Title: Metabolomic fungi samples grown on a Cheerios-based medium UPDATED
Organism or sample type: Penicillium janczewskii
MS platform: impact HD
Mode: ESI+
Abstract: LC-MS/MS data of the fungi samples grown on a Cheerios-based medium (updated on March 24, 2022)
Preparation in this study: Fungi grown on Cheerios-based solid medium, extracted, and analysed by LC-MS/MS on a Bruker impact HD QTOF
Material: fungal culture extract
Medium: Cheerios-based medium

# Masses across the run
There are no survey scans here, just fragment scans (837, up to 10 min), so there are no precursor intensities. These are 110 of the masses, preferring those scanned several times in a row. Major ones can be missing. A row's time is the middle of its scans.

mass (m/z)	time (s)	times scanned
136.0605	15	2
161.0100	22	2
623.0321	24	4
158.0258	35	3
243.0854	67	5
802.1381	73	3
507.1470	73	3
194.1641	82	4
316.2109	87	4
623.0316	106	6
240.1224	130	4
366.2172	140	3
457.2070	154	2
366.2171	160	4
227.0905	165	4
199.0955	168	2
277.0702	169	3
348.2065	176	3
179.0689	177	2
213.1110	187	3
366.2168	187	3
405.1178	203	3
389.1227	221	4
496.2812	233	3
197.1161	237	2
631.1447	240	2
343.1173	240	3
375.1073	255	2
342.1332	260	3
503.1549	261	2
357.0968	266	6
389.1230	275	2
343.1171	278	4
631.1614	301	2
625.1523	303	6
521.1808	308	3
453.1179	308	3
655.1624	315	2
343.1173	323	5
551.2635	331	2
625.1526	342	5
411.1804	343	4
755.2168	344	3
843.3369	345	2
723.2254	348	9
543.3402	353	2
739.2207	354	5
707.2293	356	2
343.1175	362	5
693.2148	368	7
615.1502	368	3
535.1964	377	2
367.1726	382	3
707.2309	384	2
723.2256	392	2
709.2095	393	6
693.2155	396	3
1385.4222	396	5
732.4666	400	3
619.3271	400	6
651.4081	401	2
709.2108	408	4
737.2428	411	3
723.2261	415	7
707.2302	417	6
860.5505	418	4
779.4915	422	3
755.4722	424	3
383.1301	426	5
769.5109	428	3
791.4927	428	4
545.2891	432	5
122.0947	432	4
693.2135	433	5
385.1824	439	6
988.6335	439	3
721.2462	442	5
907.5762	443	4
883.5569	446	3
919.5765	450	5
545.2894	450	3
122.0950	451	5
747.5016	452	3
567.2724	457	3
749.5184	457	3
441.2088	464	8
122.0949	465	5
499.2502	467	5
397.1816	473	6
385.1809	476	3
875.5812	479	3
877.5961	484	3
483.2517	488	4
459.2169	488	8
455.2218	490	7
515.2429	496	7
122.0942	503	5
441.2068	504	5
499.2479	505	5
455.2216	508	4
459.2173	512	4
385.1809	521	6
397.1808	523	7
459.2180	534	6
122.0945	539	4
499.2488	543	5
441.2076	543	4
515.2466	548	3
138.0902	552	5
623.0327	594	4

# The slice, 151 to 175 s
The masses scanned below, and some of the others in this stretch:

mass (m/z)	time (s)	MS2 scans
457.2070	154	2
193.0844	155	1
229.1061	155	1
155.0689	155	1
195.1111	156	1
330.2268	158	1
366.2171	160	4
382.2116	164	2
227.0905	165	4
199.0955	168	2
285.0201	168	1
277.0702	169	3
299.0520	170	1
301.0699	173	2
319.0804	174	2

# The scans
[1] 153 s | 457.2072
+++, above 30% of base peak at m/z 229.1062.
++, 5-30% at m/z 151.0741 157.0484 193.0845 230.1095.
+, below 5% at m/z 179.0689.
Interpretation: C22H33O10+; most likely C11H16O5 as [2M+H]+. No structure assigned. Another ion of the same compound would help confirm this.
Assigned peaks: 151.0741 C9H11O2+; 157.0484 C7H9O4+; 193.0845 C11H13O3+; 229.1062 C11H17O5+

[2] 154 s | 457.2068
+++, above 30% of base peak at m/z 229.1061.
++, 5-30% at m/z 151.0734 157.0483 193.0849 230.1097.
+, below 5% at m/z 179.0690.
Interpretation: C22H33O10+; most likely C11H16O5 as [2M+H]+. No structure assigned. Another ion of the same compound would help confirm this.
Assigned peaks: 157.0483 C7H9O4+; 179.0690 C10H11O3+; 193.0849 C11H13O3+; 229.1061 C11H17O5+

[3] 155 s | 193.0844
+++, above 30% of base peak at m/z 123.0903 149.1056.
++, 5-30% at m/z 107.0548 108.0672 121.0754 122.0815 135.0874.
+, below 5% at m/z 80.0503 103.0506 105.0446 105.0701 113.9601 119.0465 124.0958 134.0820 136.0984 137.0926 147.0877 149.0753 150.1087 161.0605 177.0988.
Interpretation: Appears at about the same time as scan 1, and together they fit one molecule, C11H16O5, as [2M+H]+ there and [M+H-2H2O]+ here. The ion is then C11H13O3+.

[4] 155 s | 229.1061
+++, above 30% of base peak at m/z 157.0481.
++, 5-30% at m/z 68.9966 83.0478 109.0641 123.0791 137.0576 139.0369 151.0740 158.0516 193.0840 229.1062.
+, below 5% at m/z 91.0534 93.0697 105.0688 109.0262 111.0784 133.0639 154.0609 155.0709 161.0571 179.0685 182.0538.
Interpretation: Comes out with scan 1, and together they fit one molecule, C11H16O5, as [2M+H]+ there and [M+H]+ here. So this ion is probably C11H17O5+.
Assigned peaks: 68.9966 C3HO2+; 83.0478 C5H7O+; 91.0534 C7H7+; 109.0641 C7H9O+; 123.0791 C8H11O+; 151.0740 C9H11O2+ (C2H6O3 lost); 157.0481 C7H9O4+ (C4H8O lost); 193.0840 C11H13O3+ (2 H2O lost); 229.1062 C11H17O5+ precursor
Chance of each structure for C11H16O5 [M+H]+: CCC(C)(O)c1oc(=O)cc(OC)c1CO (in silico) (15%); other (85%)

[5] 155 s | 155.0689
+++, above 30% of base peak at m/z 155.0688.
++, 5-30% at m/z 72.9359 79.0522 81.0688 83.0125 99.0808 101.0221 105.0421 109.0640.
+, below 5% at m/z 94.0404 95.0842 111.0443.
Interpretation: C8H11O3+; most likely C8H10O3 as [M+H]+. No structure assigned. Likely class: Pyrans.
Assigned peaks: 81.0688 C6H9+ (C2H2O3 lost); 83.0125 C4H3O2+ (C4H8O lost); 94.0404 C6H6O+•; 99.0808 C6H11O+ (C2O2 lost); 101.0221 C4H5O3+ (C4H6 lost); 109.0640 C7H9O+ (CH2O2 lost); 111.0443 C6H7O2+ (C2H4O lost); 155.0688 C8H11O3+ precursor

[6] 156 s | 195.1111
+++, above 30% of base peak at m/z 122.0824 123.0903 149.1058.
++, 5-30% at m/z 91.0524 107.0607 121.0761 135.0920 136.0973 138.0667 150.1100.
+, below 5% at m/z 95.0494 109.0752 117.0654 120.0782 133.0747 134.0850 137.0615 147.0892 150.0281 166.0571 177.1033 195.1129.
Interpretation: C10H15N2O2+; most likely C10H14N2O2 as [M+H]+. No structure assigned. Likely class: Diazines.
Assigned peaks: 95.0494 C6H7O+; 107.0607 C6H7N2+ (C4H8O2 lost); 109.0752 C6H9N2+ (C4H6O2 lost); 121.0761 C7H9N2+ (C3H6O2 lost); 122.0824 C7H10N2+•; 123.0903 C7H11N2+ (C3H4O2 lost); 133.0747 C8H9N2+ (C2H6O2 lost); 135.0920 C8H11N2+ (C2H4O2 lost); 149.1058 C9H13N2+ (CH2O2 lost); 195.1129 C10H15N2O2+ precursor
Chance of each structure for C10H14N2O2 [M+H]+: 4-(5,6-dimethylpyrazin-2-yl)butanoic acid, Cc1ncc(CCCC(=O)O)nc1C (10%); Cc1cnc(C)c(CCCC(=O)O)n1 (in silico) (7%); Cc1cnc(CCCC(=O)O)c(C)n1 (in silico) (4%); other (79%)

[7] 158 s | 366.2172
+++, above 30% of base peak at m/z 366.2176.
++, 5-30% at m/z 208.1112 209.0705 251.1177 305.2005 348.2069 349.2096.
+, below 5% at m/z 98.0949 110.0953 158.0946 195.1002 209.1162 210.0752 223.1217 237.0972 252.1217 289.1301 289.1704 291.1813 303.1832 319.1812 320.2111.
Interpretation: C22H28N3O2+; most likely C22H27N3O2 as [M+H]+. No structure assigned.
Assigned peaks: 110.0953 C7H12N+; 195.1002 C9H13N3O2+•; 208.1112 C15H14N+; 209.0705 C13H9N2O+; 223.1217 C15H15N2+; 251.1177 C16H15N2O+; 289.1704 C20H21N2+ (C2H7NO2 lost); 303.1832 C21H23N2+ (CH5NO2 lost); 305.2005 C21H25N2+ (CH3NO2 lost); 319.1812 C21H23N2O+ (CH5NO lost); 320.2111 C21H26N3+ (CH2O2 lost); 348.2069 C22H26N3O+ (H2O lost); 366.2176 C22H28N3O2+ precursor

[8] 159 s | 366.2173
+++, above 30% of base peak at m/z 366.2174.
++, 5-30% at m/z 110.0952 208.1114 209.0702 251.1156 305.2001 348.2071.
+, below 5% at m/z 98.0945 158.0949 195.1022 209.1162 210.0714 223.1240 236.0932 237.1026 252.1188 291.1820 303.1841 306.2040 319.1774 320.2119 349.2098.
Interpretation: C22H28N3O2+; most likely C22H27N3O2 as [M+H]+. No structure assigned.
Assigned peaks: 110.0952 C7H12N+; 158.0949 C11H12N+; 208.1114 C15H14N+; 209.0702 C13H9N2O+; 223.1240 C15H15N2+; 236.0932 C15H12N2O+•; 237.1026 C15H13N2O+; 251.1156 C16H15N2O+; 303.1841 C21H23N2+ (CH5NO2 lost); 305.2001 C21H25N2+ (CH3NO2 lost); 319.1774 C21H23N2O+ (CH5NO lost); 320.2119 C21H26N3+ (CH2O2 lost); 348.2071 C22H26N3O+ (H2O lost); 366.2174 C22H28N3O2+ precursor

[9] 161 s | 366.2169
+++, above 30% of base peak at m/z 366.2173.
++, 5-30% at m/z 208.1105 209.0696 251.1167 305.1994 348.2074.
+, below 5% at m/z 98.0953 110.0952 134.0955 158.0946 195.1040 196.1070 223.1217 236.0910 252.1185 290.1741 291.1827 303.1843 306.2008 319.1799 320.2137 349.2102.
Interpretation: C22H28N3O2+; most likely C22H27N3O2 as [M+H]+. No structure assigned.
Assigned peaks: 98.0953 C6H12N+; 110.0952 C7H12N+; 134.0955 C9H12N+; 195.1040 C14H13N+•; 196.1070 C9H14N3O2+; 208.1105 C15H14N+; 209.0696 C13H9N2O+; 223.1217 C15H15N2+; 251.1167 C16H15N2O+; 291.1827 C20H23N2+ (C2H5NO2 lost); 303.1843 C21H23N2+ (CH5NO2 lost); 305.1994 C21H25N2+ (CH3NO2 lost); 319.1799 C21H23N2O+ (CH5NO lost); 320.2137 C21H26N3+ (CH2O2 lost); 348.2074 C22H26N3O+ (H2O lost); 366.2173 C22H28N3O2+ precursor

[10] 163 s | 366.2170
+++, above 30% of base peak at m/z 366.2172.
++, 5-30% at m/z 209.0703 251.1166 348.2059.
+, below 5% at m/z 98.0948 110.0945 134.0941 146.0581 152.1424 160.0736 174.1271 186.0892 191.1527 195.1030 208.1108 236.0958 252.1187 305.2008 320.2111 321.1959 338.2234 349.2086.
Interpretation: C22H28N3O2+; most likely C22H27N3O2 as [M+H]+. No structure assigned.
Assigned peaks: 152.1424 C10H18N+; 174.1271 C12H16N+; 191.1527 C12H19N2+; 195.1030 C14H13N+•; 208.1108 C15H14N+; 209.0703 C13H9N2O+; 251.1166 C16H15N2O+; 305.2008 C21H25N2+ (CH3NO2 lost); 320.2111 C21H26N3+ (CH2O2 lost); 321.1959 C21H25N2O+ (CH3NO lost); 338.2234 C21H28N3O+ (CO lost); 348.2059 C22H26N3O+ (H2O lost); 366.2172 C22H28N3O2+ precursor

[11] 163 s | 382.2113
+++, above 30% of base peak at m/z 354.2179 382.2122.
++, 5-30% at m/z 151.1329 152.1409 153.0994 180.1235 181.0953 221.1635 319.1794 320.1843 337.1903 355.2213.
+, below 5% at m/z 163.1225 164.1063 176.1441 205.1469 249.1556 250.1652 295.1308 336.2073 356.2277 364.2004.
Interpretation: C22H28N3O3+; most likely C22H27N3O3 as [M+H]+. No structure assigned. This scan alone may not settle the call.
Assigned peaks: 163.1225 C10H15N2+; 164.1063 C10H14NO+; 176.1441 C12H18N+; 221.1635 C13H21N2O+; 319.1794 C21H23N2O+ (CH5NO2 lost); 336.2073 C21H26N3O+ (CH2O2 lost); 337.1903 C21H25N2O2+ (CH3NO lost); 354.2179 C21H28N3O2+ (CO lost); 364.2004 C22H26N3O2+ (H2O lost); 382.2122 C22H28N3O3+ precursor

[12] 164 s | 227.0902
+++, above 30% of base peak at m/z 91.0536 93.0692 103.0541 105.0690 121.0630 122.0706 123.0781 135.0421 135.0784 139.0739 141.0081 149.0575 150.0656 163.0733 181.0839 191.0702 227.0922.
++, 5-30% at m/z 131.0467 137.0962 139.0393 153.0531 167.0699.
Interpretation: Composition C11H15O5+; not identified further. This scan alone may not settle the call.

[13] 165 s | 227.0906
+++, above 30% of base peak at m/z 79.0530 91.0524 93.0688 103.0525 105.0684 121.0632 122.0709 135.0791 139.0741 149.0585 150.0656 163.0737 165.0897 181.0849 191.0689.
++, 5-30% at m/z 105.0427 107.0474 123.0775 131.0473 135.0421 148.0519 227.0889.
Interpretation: C11H15O5+; most likely C11H14O5 as [M+H]+. No structure assigned. This scan alone may not settle the call.
Assigned peaks: 79.0530 C6H7+; 93.0688 C7H9+; 105.0684 C8H9+; 135.0791 C9H11O+ (C2H4O4 lost); 139.0741 C8H11O2+ (C3H4O3 lost); 148.0519 C9H8O2+•; 149.0585 C9H9O2+ (C2H6O3 lost); 165.0897 C10H13O2+ (CH2O3 lost); 181.0849 C10H13O3+ (CH2O2 lost); 191.0689 C11H11O3+ (2 H2O lost); 227.0889 C11H15O5+ precursor

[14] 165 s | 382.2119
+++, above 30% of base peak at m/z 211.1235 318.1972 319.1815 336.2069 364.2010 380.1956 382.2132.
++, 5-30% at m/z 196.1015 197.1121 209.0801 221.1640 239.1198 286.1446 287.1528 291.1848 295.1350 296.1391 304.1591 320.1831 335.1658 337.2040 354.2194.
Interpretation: C22H28N3O3+; most likely C22H27N3O3 as [M+H]+. No structure assigned.
Assigned peaks: 209.0801 C9H11N3O3+•; 211.1235 C14H15N2+; 221.1640 C13H21N2O+; 286.1446 C17H20NO3+ (C5H8N2 lost); 287.1528 C20H19N2+; 291.1848 C20H23N2+ (C2H5NO3 lost); 295.1350 C22H17N+•; 296.1391 C17H18N3O2+ (C5H10O lost); 318.1972 C21H24N3+ (CH2O2 + H2O lost); 319.1815 C21H23N2O+ (CH5NO2 lost); 336.2069 C21H26N3O+ (CH2O2 lost); 354.2194 C21H28N3O2+ (CO lost); 364.2010 C22H26N3O2+ (H2O lost); 382.2132 C22H28N3O3+ precursor

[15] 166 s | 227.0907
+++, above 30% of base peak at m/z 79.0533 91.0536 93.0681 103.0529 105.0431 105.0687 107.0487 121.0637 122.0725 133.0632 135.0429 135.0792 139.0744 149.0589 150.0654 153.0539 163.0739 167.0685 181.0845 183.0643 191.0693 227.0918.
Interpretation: Composition C11H15O5+; not identified further.
Assigned peaks: 79.0533 C6H7+; 91.0536 C7H7+; 103.0529 C8H7+; 105.0687 C8H9+; 107.0487 C7H7O+; 121.0637 C8H9O+; 122.0725 C8H10O+•; 135.0429 C8H7O2+ (C3H8O3 lost); 135.0792 C9H11O+ (C2H4O4 lost); 139.0744 C8H11O2+ (C3H4O3 lost); 149.0589 C9H9O2+ (C2H6O3 lost); 153.0539 C8H9O3+ (C3H6O2 lost); 163.0739 C10H11O2+ (CH2O2 + H2O lost); 181.0845 C10H13O3+ (CH2O2 lost); 183.0643 C9H11O4+ (C2H4O lost); 191.0693 C11H11O3+ (2 H2O lost); 227.0918 C11H15O5+ precursor

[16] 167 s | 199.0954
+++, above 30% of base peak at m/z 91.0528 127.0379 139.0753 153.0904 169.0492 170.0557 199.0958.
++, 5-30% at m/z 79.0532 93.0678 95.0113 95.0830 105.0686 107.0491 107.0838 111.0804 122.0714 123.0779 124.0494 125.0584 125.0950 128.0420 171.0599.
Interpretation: C10H15O4+; most likely C10H14O4 as [M+H]+. No structure assigned.
Assigned peaks: 79.0532 C6H7+; 91.0528 C7H7+; 105.0686 C8H9+ (C2H6O4 lost); 107.0491 C7H7O+ (C3H8O3 lost); 111.0804 C7H11O+ (C3H4O3 lost); 122.0714 C8H10O+•; 125.0584 C7H9O2+ (C3H6O2 lost); 125.0950 C8H13O+ (C2H2O3 lost); 127.0379 C6H7O3+ (C4H8O lost); 139.0753 C8H11O2+ (C2H4O2 lost); 153.0904 C9H13O2+ (CH2O2 lost); 169.0492 C8H9O4+ (C2H6 lost); 170.0557 C8H10O4+•; 199.0958 C10H15O4+ precursor
Chance of each structure for C10H14O4 [M+H]+: CCC(C)(O)c1cc(OC)cc(=O)o1 (in silico) (13%); other (87%)

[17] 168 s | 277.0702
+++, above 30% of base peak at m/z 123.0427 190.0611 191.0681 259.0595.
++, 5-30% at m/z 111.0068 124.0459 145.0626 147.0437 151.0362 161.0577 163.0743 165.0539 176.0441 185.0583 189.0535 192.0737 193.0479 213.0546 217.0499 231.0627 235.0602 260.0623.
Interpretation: C14H13O6+; most likely C14H12O6 as [M+H]+. No structure assigned.
Assigned peaks: 111.0068 C5H3O3+; 147.0437 C9H7O2+; 163.0743 C10H11O2+; 165.0539 C9H9O3+; 185.0583 C12H9O2+ (C2H4O4 lost); 189.0535 C11H9O3+ (C3H4O3 lost); 190.0611 C11H10O3+•; 193.0479 C10H9O4+ (C4H4O2 lost); 213.0546 C13H9O3+ (CH2O2 + H2O lost); 217.0499 C12H9O4+ (C2H4O2 lost); 235.0602 C12H11O5+ (C2H2O lost); 259.0595 C14H11O5+ (H2O lost)

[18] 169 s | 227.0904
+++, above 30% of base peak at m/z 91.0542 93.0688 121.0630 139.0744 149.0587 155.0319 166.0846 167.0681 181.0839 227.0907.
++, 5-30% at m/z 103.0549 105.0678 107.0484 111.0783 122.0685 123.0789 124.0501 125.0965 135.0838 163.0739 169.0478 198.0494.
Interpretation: Composition C11H15O5+; not identified further. This scan alone may not settle the call.

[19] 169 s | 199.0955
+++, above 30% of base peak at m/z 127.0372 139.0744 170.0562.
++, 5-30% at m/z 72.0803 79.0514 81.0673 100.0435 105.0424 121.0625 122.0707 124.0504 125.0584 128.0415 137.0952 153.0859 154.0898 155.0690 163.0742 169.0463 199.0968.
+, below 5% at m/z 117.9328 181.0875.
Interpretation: Composition C10H15O4+; not identified further. This scan alone may not settle the call. Much of the strong signal is not assigned to this ion.

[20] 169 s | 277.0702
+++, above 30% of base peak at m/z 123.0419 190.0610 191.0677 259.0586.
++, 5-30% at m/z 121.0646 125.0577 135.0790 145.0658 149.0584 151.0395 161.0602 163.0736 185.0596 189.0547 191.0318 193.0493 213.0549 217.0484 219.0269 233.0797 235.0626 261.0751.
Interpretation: C14H13O6+; most likely C14H12O6 as [M+H]+. No structure assigned.
Assigned peaks: 121.0646 C8H9O+; 149.0584 C9H9O2+; 151.0395 C8H7O3+; 161.0602 C10H9O2+; 185.0596 C12H9O2+ (C2H4O4 lost); 189.0547 C11H9O3+ (C3H4O3 lost); 190.0610 C11H10O3+•; 193.0493 C10H9O4+ (C4H4O2 lost); 213.0549 C13H9O3+ (CH2O2 + H2O lost); 217.0484 C12H9O4+ (C2H4O2 lost); 219.0269 C11H7O5+ (C3H6O lost); 233.0797 C13H13O4+ (CO2 lost); 259.0586 C14H11O5+ (H2O lost)

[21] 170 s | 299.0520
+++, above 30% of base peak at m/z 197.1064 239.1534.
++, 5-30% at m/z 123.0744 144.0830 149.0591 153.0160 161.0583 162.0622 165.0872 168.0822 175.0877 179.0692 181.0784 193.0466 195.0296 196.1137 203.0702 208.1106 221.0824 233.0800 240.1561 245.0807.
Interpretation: Elutes with scan 17, and the two masses fit one molecule, C14H12O6, as [M+H]+ there and [M+Na]+ here. The ion is then C14H12NaO6+.

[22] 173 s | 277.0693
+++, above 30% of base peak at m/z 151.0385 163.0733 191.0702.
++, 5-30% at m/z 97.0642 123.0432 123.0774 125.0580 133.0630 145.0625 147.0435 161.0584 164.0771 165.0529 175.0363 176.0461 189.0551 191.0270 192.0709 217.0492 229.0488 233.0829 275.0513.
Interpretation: Composition C14H13O6+; not identified further. This scan alone may not settle the call.
Assigned peaks: 97.0642 C6H9O+; 147.0435 C9H7O2+; 151.0385 C8H7O3+; 161.0584 C10H9O2+; 176.0461 C10H8O3+•; 189.0551 C11H9O3+ (C3H4O3 lost); 191.0702 C11H11O3+ (C3H2O3 lost); 217.0492 C12H9O4+ (C2H4O2 lost); 229.0488 C13H9O4+ (CH4O2 lost)

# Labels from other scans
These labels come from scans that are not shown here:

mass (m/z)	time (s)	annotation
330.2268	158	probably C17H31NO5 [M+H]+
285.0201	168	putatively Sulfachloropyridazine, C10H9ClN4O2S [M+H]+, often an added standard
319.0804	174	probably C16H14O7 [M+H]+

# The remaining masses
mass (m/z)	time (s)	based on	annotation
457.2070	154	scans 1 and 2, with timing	probably [2M+H]+ of the molecule that gives 229.1061 (C11H16O5)
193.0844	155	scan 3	tentatively C11H13O3+ (the spectrum may be mixed)
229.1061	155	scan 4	probably C11H16O5 [M+H]+
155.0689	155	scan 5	probably C8H10O3 [M+H]+
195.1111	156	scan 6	probably C10H14N2O2 [M+H]+
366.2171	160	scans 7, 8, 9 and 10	probably C22H27N3O2 [M+H]+
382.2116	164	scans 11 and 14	probably C22H27N3O3 [M+H]+
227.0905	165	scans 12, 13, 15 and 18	probably C11H14O5 [M+H]+
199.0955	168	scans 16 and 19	probably C10H14O4 [M+H]+
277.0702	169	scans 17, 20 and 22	probably C14H12O6 [M+H]+
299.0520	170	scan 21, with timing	probably [M+Na]+ of the molecule that gives 277.0702 (C14H12O6)
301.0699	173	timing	probably [M+H-H2O]+ of the molecule that gives 319.0804 (C16H14O7)

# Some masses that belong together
- At 155 s, 2 masses probably come from one molecule, C11H16O5: 229.1061 [M+H]+ and 457.2070 [2M+H]+.
- At 169 s, 2 masses probably come from one molecule, C14H12O6: 277.0702 [M+H]+ and 299.0520 [M+Na]+.
- At 174 s, 2 masses probably come from one molecule, C16H14O7: 319.0804 [M+H]+ and 301.0699 [M+H-H2O]+.